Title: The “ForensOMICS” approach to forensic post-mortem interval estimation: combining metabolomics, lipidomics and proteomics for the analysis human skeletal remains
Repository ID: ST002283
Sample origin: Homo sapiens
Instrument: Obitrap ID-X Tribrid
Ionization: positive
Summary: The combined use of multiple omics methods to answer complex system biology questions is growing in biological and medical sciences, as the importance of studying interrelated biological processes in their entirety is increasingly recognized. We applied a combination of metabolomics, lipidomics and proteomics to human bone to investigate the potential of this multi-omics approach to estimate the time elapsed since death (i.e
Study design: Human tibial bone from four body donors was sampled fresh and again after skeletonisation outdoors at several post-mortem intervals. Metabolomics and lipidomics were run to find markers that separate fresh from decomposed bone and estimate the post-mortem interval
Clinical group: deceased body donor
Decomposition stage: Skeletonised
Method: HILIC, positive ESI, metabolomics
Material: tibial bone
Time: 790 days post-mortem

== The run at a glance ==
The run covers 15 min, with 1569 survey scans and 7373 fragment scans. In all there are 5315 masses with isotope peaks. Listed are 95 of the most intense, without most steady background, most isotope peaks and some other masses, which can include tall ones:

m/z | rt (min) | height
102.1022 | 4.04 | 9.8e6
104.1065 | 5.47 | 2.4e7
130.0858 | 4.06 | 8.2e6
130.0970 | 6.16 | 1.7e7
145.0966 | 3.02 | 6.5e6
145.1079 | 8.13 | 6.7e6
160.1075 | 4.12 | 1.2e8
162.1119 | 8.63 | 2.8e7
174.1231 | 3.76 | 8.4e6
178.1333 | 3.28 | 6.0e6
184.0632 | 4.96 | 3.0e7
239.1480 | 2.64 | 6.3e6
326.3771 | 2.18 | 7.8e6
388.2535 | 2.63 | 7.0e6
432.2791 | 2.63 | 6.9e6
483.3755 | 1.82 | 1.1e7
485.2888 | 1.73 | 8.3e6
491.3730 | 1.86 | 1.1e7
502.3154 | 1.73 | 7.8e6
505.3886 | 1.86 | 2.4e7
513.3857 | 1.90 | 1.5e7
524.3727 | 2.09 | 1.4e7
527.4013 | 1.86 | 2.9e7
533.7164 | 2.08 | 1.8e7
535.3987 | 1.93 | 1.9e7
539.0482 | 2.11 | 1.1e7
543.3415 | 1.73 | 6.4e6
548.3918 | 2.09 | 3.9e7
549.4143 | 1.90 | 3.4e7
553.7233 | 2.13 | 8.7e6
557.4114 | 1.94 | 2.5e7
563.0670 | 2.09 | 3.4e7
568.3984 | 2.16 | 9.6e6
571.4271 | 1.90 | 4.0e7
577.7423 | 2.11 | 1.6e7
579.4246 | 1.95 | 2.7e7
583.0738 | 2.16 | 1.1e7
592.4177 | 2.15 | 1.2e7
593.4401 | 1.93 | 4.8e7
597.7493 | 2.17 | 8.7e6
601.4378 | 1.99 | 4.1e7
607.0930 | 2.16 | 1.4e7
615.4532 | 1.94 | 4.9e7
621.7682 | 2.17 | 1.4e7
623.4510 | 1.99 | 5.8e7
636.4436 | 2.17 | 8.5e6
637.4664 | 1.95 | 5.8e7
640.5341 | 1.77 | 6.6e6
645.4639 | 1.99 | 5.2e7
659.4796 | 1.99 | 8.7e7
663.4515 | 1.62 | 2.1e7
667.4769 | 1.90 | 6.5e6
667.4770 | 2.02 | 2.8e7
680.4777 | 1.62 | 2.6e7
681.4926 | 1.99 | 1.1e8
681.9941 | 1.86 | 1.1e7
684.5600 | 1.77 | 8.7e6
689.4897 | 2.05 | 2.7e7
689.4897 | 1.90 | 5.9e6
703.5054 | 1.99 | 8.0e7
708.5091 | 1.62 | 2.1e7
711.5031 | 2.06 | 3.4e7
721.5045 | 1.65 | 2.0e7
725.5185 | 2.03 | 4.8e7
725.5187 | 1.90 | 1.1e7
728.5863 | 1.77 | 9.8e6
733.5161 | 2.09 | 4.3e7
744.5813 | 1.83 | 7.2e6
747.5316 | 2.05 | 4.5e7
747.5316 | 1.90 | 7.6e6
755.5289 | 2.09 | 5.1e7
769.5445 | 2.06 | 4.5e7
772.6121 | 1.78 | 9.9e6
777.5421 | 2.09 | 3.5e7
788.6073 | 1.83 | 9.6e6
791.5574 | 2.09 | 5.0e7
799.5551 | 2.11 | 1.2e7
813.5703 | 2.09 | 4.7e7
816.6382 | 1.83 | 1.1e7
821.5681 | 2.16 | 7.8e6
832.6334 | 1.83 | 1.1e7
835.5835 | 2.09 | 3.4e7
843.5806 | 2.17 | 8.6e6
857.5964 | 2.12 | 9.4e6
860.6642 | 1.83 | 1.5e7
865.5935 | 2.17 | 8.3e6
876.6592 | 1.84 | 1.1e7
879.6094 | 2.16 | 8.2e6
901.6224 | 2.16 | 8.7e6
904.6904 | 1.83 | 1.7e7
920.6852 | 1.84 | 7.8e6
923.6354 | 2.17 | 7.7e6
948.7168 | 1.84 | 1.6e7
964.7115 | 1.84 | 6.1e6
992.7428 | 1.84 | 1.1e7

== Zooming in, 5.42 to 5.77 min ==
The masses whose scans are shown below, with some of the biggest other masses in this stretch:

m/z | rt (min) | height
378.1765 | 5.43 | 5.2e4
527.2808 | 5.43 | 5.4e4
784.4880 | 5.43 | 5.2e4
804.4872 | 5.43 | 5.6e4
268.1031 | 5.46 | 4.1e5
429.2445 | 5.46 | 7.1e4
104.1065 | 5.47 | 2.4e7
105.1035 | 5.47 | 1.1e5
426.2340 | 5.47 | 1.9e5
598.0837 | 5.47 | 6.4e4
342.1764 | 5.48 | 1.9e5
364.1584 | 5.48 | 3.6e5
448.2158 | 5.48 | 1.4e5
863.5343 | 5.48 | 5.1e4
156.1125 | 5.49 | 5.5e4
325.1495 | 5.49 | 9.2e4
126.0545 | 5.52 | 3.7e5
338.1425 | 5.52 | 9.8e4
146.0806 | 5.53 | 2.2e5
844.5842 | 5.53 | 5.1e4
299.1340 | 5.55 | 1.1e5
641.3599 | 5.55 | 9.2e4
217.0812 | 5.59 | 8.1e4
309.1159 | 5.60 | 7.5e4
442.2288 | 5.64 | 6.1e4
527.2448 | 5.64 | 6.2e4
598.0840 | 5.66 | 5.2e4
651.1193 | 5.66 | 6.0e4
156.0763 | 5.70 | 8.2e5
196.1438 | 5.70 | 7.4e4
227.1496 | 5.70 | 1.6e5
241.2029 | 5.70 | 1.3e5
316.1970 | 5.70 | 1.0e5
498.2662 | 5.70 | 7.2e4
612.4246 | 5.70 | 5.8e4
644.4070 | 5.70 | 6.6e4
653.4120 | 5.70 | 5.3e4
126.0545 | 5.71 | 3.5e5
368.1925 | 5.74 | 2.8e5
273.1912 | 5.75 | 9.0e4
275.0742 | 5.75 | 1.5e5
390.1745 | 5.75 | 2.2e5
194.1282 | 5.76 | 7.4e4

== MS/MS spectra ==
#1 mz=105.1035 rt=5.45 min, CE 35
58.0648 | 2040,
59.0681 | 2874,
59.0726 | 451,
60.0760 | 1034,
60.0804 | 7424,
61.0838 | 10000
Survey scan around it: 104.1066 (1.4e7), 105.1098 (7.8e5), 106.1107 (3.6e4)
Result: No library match. Formula: undetermined. The spectrum may be mixed.

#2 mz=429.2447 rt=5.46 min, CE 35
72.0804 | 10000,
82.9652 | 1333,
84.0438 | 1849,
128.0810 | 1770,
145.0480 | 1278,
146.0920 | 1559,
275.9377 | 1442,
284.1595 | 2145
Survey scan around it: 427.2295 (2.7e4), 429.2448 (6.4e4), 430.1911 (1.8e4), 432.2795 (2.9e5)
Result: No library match. Formula: undetermined.

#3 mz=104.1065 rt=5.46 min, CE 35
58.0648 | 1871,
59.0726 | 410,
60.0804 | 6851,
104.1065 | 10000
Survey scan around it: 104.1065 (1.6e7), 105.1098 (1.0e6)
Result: Tentatively Choline, C[N+](C)(C)CCO or a related isomer (C5H14NO, [M]+). Confidence 0.62. Likely class: Organonitrogen compounds.
Chance of each structure for C5H14NO [M]+:
Choline, C[N+](C)(C)CCO, p=0.47
not listed, p=0.53
Peak assignments:
104.1065 = C5H14NO+ (precursor)
60.0804 = C3H10N+ (C2H4O lost)
58.0648 = C3H8N+ (C2H6O lost)

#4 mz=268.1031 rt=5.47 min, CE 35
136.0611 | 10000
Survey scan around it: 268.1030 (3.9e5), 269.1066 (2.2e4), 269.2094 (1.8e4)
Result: C10H14N5O4+; most likely C10H13N5O4 as [M+H]+. No structure assigned. Confidence 0.72.
Chance of each structure for C10H13N5O4 [M+H]+:
2-(hydroxymethyl)-5-(2-imino-1H-purin-9-yl)oxolane-3,4-diol, N=c1nc2c(c[nH]1)ncn2C1OC(CO)C(O)C1O, p=0.15
Adenosine, Nc1ncnc2c1ncn2C1OC(CO)C(O)C1O, p=0.07
2-(6-aminopurin-9-yl)oxane-3,4,5-triol, Nc1ncnc2c1ncn2C1OCC(O)C(O)C1O, p=0.05
not listed, p=0.73
Peak assignments:
136.0611 = C5H6N5+ (C5H8O4 lost)

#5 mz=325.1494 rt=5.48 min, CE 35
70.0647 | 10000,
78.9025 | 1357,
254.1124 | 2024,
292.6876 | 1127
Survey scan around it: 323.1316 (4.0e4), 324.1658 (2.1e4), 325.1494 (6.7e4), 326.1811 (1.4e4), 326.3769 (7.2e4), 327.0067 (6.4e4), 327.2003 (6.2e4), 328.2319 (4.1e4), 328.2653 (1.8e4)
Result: Ion formula probably C14H21N4O5+. Confidence 0.52.
Peak assignments:
254.1124 = C11H16N3O4+ (C3H5NO lost)
70.0647 = C4H8N+

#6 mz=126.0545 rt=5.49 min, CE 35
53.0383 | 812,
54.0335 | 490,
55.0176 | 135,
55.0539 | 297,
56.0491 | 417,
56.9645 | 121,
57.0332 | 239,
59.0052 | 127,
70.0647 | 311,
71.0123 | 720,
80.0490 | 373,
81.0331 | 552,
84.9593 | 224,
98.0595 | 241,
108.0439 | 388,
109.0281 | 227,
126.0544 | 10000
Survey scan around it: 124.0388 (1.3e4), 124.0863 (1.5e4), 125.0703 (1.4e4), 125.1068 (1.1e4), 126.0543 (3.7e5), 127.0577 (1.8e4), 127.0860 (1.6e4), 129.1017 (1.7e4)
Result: Ion formula C6H8NO2+; adduct and structure open. Confidence 1.00.
Peak assignments:
126.0544 = C6H8NO2+ (precursor)
109.0281 = C6H5O2+ (NH3 lost)
108.0439 = C6H6NO+ (H2O lost)
98.0595 = C5H8NO+ (CO lost)
81.0331 = C5H5O+ (CH3NO lost)
80.0490 = C5H6N+ (CH2O2 lost)
71.0123 = C3H3O2+ (C3H5N lost)
70.0647 = C4H8N+ (C2O2 lost)
57.0332 = C3H5O+ (C3H3NO lost)
56.0491 = C3H6N+ (C3H2O2 lost)
55.0539 = C4H7+ (C2HNO2 lost)
55.0176 = C3H3O+ (C3H5NO lost)
54.0335 = C3H4N+ (C3H4O2 lost)
53.0383 = C4H5+ (C2H3NO2 lost)

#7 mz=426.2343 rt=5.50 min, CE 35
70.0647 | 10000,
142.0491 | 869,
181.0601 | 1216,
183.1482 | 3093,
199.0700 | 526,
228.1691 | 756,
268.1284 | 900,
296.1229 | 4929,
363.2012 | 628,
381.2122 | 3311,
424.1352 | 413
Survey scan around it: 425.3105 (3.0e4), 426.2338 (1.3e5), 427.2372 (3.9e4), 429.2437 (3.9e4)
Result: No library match. Formula: undetermined. Mass differences fit CH3NO to 381.2122.

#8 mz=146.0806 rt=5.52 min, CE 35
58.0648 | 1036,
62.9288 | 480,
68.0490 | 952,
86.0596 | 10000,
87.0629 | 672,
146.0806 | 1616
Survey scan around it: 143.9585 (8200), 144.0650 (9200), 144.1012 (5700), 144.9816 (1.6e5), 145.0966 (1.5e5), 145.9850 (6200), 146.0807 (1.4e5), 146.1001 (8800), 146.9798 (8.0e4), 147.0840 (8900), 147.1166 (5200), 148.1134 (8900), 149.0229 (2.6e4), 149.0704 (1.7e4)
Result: C6H12NO3+; most likely C6H11NO3 as [M+H]+. No structure assigned. Confidence 0.97.
Chance of each structure for C6H11NO3 [M+H]+:
COC(=O)C1CC(O)CN1, p=0.43
not listed, p=0.57
Peak assignments:
146.0806 = C6H12NO3+ (precursor)
86.0596 = C4H8NO+ (C2H4O2 lost)
68.0490 = C4H6N+ (C2H6O3 lost)
58.0648 = C3H8N+ (C3H4O3 lost)

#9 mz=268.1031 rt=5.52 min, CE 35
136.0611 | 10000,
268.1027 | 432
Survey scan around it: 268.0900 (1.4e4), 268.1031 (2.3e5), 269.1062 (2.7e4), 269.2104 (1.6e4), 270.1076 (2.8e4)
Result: Ion formula probably C10H14N5O4+. Confidence 0.84.
Chance of each structure for C10H13N5O4 [M+H]+:
2-(hydroxymethyl)-5-(2-imino-1H-purin-9-yl)oxolane-3,4-diol, N=c1nc2c(c[nH]1)ncn2C1OC(CO)C(O)C1O, p=0.19
Adenosine, Nc1ncnc2c1ncn2C1OC(CO)C(O)C1O, p=0.06
Nc1nncc2c1ncn2C1OC(CO)C(O)C1O, p=0.05
not listed, p=0.70
Peak assignments:
268.1027 = C10H14N5O4+ (precursor)
136.0611 = C5H6N5+ (C5H8O4 lost)

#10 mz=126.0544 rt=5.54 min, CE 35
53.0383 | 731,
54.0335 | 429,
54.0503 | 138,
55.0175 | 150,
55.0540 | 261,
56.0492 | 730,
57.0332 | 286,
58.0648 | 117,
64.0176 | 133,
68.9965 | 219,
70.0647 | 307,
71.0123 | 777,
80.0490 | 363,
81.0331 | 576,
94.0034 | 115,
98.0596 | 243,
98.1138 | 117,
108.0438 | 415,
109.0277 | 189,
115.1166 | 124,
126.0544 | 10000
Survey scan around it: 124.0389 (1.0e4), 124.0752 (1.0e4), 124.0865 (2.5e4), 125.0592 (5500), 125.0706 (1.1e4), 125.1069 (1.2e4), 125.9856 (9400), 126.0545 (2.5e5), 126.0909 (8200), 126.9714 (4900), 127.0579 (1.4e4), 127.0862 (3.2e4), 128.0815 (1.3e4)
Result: Ion formula C6H8NO2+; adduct and structure open. Confidence 1.00.
Peak assignments:
126.0544 = C6H8NO2+ (precursor)
109.0277 = C6H5O2+ (NH3 lost)
108.0438 = C6H6NO+ (H2O lost)
98.0596 = C5H8NO+ (CO lost)
81.0331 = C5H5O+ (CH3NO lost)
80.0490 = C5H6N+ (CH2O2 lost)
71.0123 = C3H3O2+ (C3H5N lost)
70.0647 = C4H8N+ (C2O2 lost)
68.9965 = C3HO2+ (C3H7N lost)
64.0176 = C4H2N+ (C2H6O2 lost)
57.0332 = C3H5O+ (C3H3NO lost)
56.0492 = C3H6N+ (C3H2O2 lost)
55.0540 = C4H7+ (C2HNO2 lost)
55.0175 = C3H3O+ (C3H5NO lost)
54.0335 = C3H4N+ (C3H4O2 lost)
53.0383 = C4H5+ (C2H3NO2 lost)

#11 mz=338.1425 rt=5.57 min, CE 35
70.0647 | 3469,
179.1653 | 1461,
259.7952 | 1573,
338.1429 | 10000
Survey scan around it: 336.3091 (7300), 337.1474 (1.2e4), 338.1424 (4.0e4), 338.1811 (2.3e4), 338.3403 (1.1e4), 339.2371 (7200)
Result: Ion formula C12H21N5NaO5+; adduct and structure open. This ion alone may not settle the call. Confidence 0.91.
Peak assignments:
338.1429 = C12H21N5NaO5+ (precursor)
70.0647 = C4H8N+

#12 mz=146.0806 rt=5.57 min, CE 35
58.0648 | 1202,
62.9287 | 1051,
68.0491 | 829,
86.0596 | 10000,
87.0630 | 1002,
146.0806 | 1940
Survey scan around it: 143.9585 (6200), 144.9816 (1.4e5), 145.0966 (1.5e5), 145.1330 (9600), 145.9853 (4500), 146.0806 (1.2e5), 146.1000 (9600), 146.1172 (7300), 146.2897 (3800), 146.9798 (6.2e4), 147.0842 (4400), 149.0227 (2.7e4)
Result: C6H12NO3+; most likely C6H11NO3 as [M+H]+. No structure assigned. Confidence 0.96.
Chance of each structure for C6H11NO3 [M+H]+:
COC(=O)C1CC(O)CN1, p=0.43
not listed, p=0.57
Peak assignments:
146.0806 = C6H12NO3+ (precursor)
86.0596 = C4H8NO+ (C2H4O2 lost)
68.0491 = C4H6N+ (C2H6O3 lost)
58.0648 = C3H8N+ (C3H4O3 lost)

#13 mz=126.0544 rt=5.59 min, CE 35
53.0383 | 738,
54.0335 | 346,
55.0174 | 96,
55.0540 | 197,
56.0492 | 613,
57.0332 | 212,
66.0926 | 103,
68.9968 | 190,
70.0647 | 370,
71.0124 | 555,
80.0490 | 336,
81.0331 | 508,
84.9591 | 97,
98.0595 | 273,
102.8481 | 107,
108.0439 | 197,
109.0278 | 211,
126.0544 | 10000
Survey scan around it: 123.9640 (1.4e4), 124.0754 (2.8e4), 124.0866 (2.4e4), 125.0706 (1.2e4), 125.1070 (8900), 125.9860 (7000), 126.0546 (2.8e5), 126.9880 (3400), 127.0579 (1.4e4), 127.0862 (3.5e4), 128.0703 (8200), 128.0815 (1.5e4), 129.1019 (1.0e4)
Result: Ion formula C6H8NO2+; adduct and structure open. Confidence 1.00.
Peak assignments:
126.0544 = C6H8NO2+ (precursor)
109.0278 = C6H5O2+ (NH3 lost)
108.0439 = C6H6NO+ (H2O lost)
98.0595 = C5H8NO+ (CO lost)
81.0331 = C5H5O+ (CH3NO lost)
80.0490 = C5H6N+ (CH2O2 lost)
71.0124 = C3H3O2+ (C3H5N lost)
70.0647 = C4H8N+ (C2O2 lost)
68.9968 = C3HO2+ (C3H7N lost)
57.0332 = C3H5O+ (C3H3NO lost)
56.0492 = C3H6N+ (C3H2O2 lost)
55.0540 = C4H7+ (C2HNO2 lost)
55.0174 = C3H3O+ (C3H5NO lost)
54.0335 = C3H4N+ (C3H4O2 lost)
53.0383 = C4H5+ (C2H3NO2 lost)

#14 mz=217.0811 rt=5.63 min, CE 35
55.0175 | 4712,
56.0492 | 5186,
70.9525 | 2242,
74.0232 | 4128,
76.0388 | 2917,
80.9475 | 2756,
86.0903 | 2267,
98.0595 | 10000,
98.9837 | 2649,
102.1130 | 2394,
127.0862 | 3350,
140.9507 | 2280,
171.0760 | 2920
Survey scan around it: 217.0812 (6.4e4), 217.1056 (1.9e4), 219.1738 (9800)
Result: Ion formula C8H13N2O5+; adduct and structure open. Confidence 0.99. Likely class: Carboxylic acids and derivatives.
Peak assignments:
171.0760 = C7H11N2O3+ (CH2O2 lost)
127.0862 = C6H11N2O+ (C2H2O4 lost)
98.0595 = C5H8NO+ (C3H5NO4 lost)
76.0388 = C2H6NO2+ (C6H7NO3 lost)
74.0232 = C2H4NO2+ (C6H9NO3 lost)
56.0492 = C3H6N+ (C5H7NO5 lost)
55.0175 = C3H3O+ (C5H10N2O4 lost)

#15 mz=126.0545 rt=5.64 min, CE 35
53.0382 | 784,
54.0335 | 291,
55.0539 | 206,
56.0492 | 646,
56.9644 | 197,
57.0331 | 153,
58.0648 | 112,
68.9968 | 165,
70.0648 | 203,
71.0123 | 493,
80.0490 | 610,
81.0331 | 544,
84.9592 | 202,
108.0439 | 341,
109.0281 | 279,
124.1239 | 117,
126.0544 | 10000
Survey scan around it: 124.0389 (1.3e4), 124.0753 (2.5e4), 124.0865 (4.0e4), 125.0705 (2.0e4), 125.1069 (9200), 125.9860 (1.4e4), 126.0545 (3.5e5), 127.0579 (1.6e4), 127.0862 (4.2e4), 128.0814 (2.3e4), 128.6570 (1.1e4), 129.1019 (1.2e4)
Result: Ion formula C6H8NO2+; adduct and structure open. Confidence 1.00.
Peak assignments:
126.0544 = C6H8NO2+ (precursor)
109.0281 = C6H5O2+ (NH3 lost)
108.0439 = C6H6NO+ (H2O lost)
81.0331 = C5H5O+ (CH3NO lost)
80.0490 = C5H6N+ (CH2O2 lost)
71.0123 = C3H3O2+ (C3H5N lost)
70.0648 = C4H8N+ (C2O2 lost)
68.9968 = C3HO2+ (C3H7N lost)
57.0331 = C3H5O+ (C3H3NO lost)
56.0492 = C3H6N+ (C3H2O2 lost)
55.0539 = C4H7+ (C2HNO2 lost)
54.0335 = C3H4N+ (C3H4O2 lost)
53.0382 = C4H5+ (C2H3NO2 lost)

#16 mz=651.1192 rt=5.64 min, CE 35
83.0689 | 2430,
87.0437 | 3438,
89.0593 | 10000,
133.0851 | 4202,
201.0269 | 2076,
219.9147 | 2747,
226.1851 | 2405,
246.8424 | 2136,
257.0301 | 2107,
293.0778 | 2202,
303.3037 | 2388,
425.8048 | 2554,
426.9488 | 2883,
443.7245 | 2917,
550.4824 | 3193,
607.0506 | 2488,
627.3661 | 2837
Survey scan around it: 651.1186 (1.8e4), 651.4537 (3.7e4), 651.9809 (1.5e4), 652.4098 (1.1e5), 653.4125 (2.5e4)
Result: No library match. Formula: undetermined. The spectrum may be mixed.

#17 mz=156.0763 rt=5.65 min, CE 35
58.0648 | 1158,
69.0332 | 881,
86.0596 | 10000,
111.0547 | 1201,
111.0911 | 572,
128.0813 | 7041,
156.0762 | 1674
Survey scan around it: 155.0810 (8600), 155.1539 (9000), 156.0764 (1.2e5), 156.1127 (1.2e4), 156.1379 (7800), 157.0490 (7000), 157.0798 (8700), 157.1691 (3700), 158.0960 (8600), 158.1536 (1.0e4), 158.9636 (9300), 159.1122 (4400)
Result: Ion formula C6H10N3O2+; adduct and structure open. Confidence 1.00.
Peak assignments:
156.0762 = C6H10N3O2+ (precursor)
128.0813 = C5H10N3O+ (CO lost)
111.0547 = C5H7N2O+ (CH3NO lost)
86.0596 = C4H8NO+ (C2H2N2O lost)
69.0332 = C4H5O+ (C2H5N3O lost)
58.0648 = C3H8N+ (C3H2N2O2 lost)

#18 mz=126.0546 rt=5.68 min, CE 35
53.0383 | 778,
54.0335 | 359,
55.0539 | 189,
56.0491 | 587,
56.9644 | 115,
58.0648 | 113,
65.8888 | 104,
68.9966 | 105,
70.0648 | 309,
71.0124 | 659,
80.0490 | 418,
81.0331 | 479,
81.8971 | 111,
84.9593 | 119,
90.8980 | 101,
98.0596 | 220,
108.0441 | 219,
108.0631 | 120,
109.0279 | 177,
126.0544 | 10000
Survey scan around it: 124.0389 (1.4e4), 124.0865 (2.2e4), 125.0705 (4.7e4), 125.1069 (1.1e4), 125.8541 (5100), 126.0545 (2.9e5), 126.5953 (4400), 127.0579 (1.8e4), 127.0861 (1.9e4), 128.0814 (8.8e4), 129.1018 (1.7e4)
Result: Ion formula C6H8NO2+; adduct and structure open. Confidence 1.00.
Peak assignments:
126.0544 = C6H8NO2+ (precursor)
109.0279 = C6H5O2+ (NH3 lost)
108.0441 = C6H6NO+ (H2O lost)
98.0596 = C5H8NO+ (CO lost)
81.0331 = C5H5O+ (CH3NO lost)
80.0490 = C5H6N+ (CH2O2 lost)
71.0124 = C3H3O2+ (C3H5N lost)
70.0648 = C4H8N+ (C2O2 lost)
68.9966 = C3HO2+ (C3H7N lost)
56.0491 = C3H6N+ (C3H2O2 lost)
55.0539 = C4H7+ (C2HNO2 lost)
54.0335 = C3H4N+ (C3H4O2 lost)
53.0383 = C4H5+ (C2H3NO2 lost)

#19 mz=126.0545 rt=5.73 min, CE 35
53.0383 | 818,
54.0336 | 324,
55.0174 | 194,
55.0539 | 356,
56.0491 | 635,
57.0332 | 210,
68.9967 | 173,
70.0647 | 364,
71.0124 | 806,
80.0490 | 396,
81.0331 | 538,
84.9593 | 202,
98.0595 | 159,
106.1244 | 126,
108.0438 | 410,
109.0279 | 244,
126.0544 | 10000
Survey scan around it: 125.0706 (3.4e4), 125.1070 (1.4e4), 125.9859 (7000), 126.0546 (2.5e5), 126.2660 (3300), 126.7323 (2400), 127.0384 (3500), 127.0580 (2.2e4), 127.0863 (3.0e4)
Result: Ion formula C6H8NO2+; adduct and structure open. Confidence 1.00.
Peak assignments:
126.0544 = C6H8NO2+ (precursor)
109.0279 = C6H5O2+ (NH3 lost)
108.0438 = C6H6NO+ (H2O lost)
98.0595 = C5H8NO+ (CO lost)
81.0331 = C5H5O+ (CH3NO lost)
80.0490 = C5H6N+ (CH2O2 lost)
71.0124 = C3H3O2+ (C3H5N lost)
70.0647 = C4H8N+ (C2O2 lost)
68.9967 = C3HO2+ (C3H7N lost)
57.0332 = C3H5O+ (C3H3NO lost)
56.0491 = C3H6N+ (C3H2O2 lost)
55.0539 = C4H7+ (C2HNO2 lost)
55.0174 = C3H3O+ (C3H5NO lost)
54.0336 = C3H4N+ (C3H4O2 lost)
53.0383 = C4H5+ (C2H3NO2 lost)

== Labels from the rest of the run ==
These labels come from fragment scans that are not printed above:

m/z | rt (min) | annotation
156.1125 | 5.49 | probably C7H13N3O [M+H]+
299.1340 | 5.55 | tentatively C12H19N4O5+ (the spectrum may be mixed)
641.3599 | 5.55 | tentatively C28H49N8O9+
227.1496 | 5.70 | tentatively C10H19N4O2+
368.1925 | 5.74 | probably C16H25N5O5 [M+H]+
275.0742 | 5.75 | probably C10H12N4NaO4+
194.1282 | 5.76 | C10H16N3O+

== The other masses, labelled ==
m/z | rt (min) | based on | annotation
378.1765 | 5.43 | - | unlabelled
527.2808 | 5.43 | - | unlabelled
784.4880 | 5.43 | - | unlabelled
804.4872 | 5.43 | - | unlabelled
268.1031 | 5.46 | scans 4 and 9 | probably C10H13N5O4 [M+H]+
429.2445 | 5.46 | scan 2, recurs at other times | unlabelled (perhaps background, or a peak's tail)
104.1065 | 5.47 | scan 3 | tentatively Choline or an isomer, C5H14NO [M]+
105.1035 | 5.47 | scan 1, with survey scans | probably an isotope peak of 104.1065
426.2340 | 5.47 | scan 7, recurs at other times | unlabelled (perhaps background, or a peak's tail)
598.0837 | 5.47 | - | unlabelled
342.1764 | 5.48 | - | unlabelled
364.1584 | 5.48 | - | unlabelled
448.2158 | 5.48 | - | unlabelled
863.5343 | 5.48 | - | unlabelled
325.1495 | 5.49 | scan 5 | tentatively C14H21N4O5+
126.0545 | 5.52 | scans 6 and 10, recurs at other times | C6H8NO2+ (perhaps background, or a peak's tail)
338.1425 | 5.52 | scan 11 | probably C12H21N5NaO5+
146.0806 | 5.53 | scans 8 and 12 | probably C6H11NO3 [M+H]+
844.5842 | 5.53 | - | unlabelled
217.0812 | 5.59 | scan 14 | C8H13N2O5+
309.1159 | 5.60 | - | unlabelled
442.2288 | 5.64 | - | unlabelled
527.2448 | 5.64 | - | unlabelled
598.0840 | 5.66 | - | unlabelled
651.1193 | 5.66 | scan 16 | unlabelled
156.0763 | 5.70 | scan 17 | C6H10N3O2+
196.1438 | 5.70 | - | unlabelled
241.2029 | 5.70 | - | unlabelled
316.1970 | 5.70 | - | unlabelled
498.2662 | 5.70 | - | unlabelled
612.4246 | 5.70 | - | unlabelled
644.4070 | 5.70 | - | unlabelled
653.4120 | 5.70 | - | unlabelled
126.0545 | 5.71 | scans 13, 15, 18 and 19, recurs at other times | C6H8NO2+ (perhaps background, or a peak's tail)
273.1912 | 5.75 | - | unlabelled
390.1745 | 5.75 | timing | probably [M+Na]+ of the molecule that gives 368.1925 (C16H25N5O5)

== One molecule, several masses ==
- At 5.74 min, 2 masses probably come from one molecule, C16H25N5O5: 368.1925 [M+H]+ and 390.1745 [M+Na]+.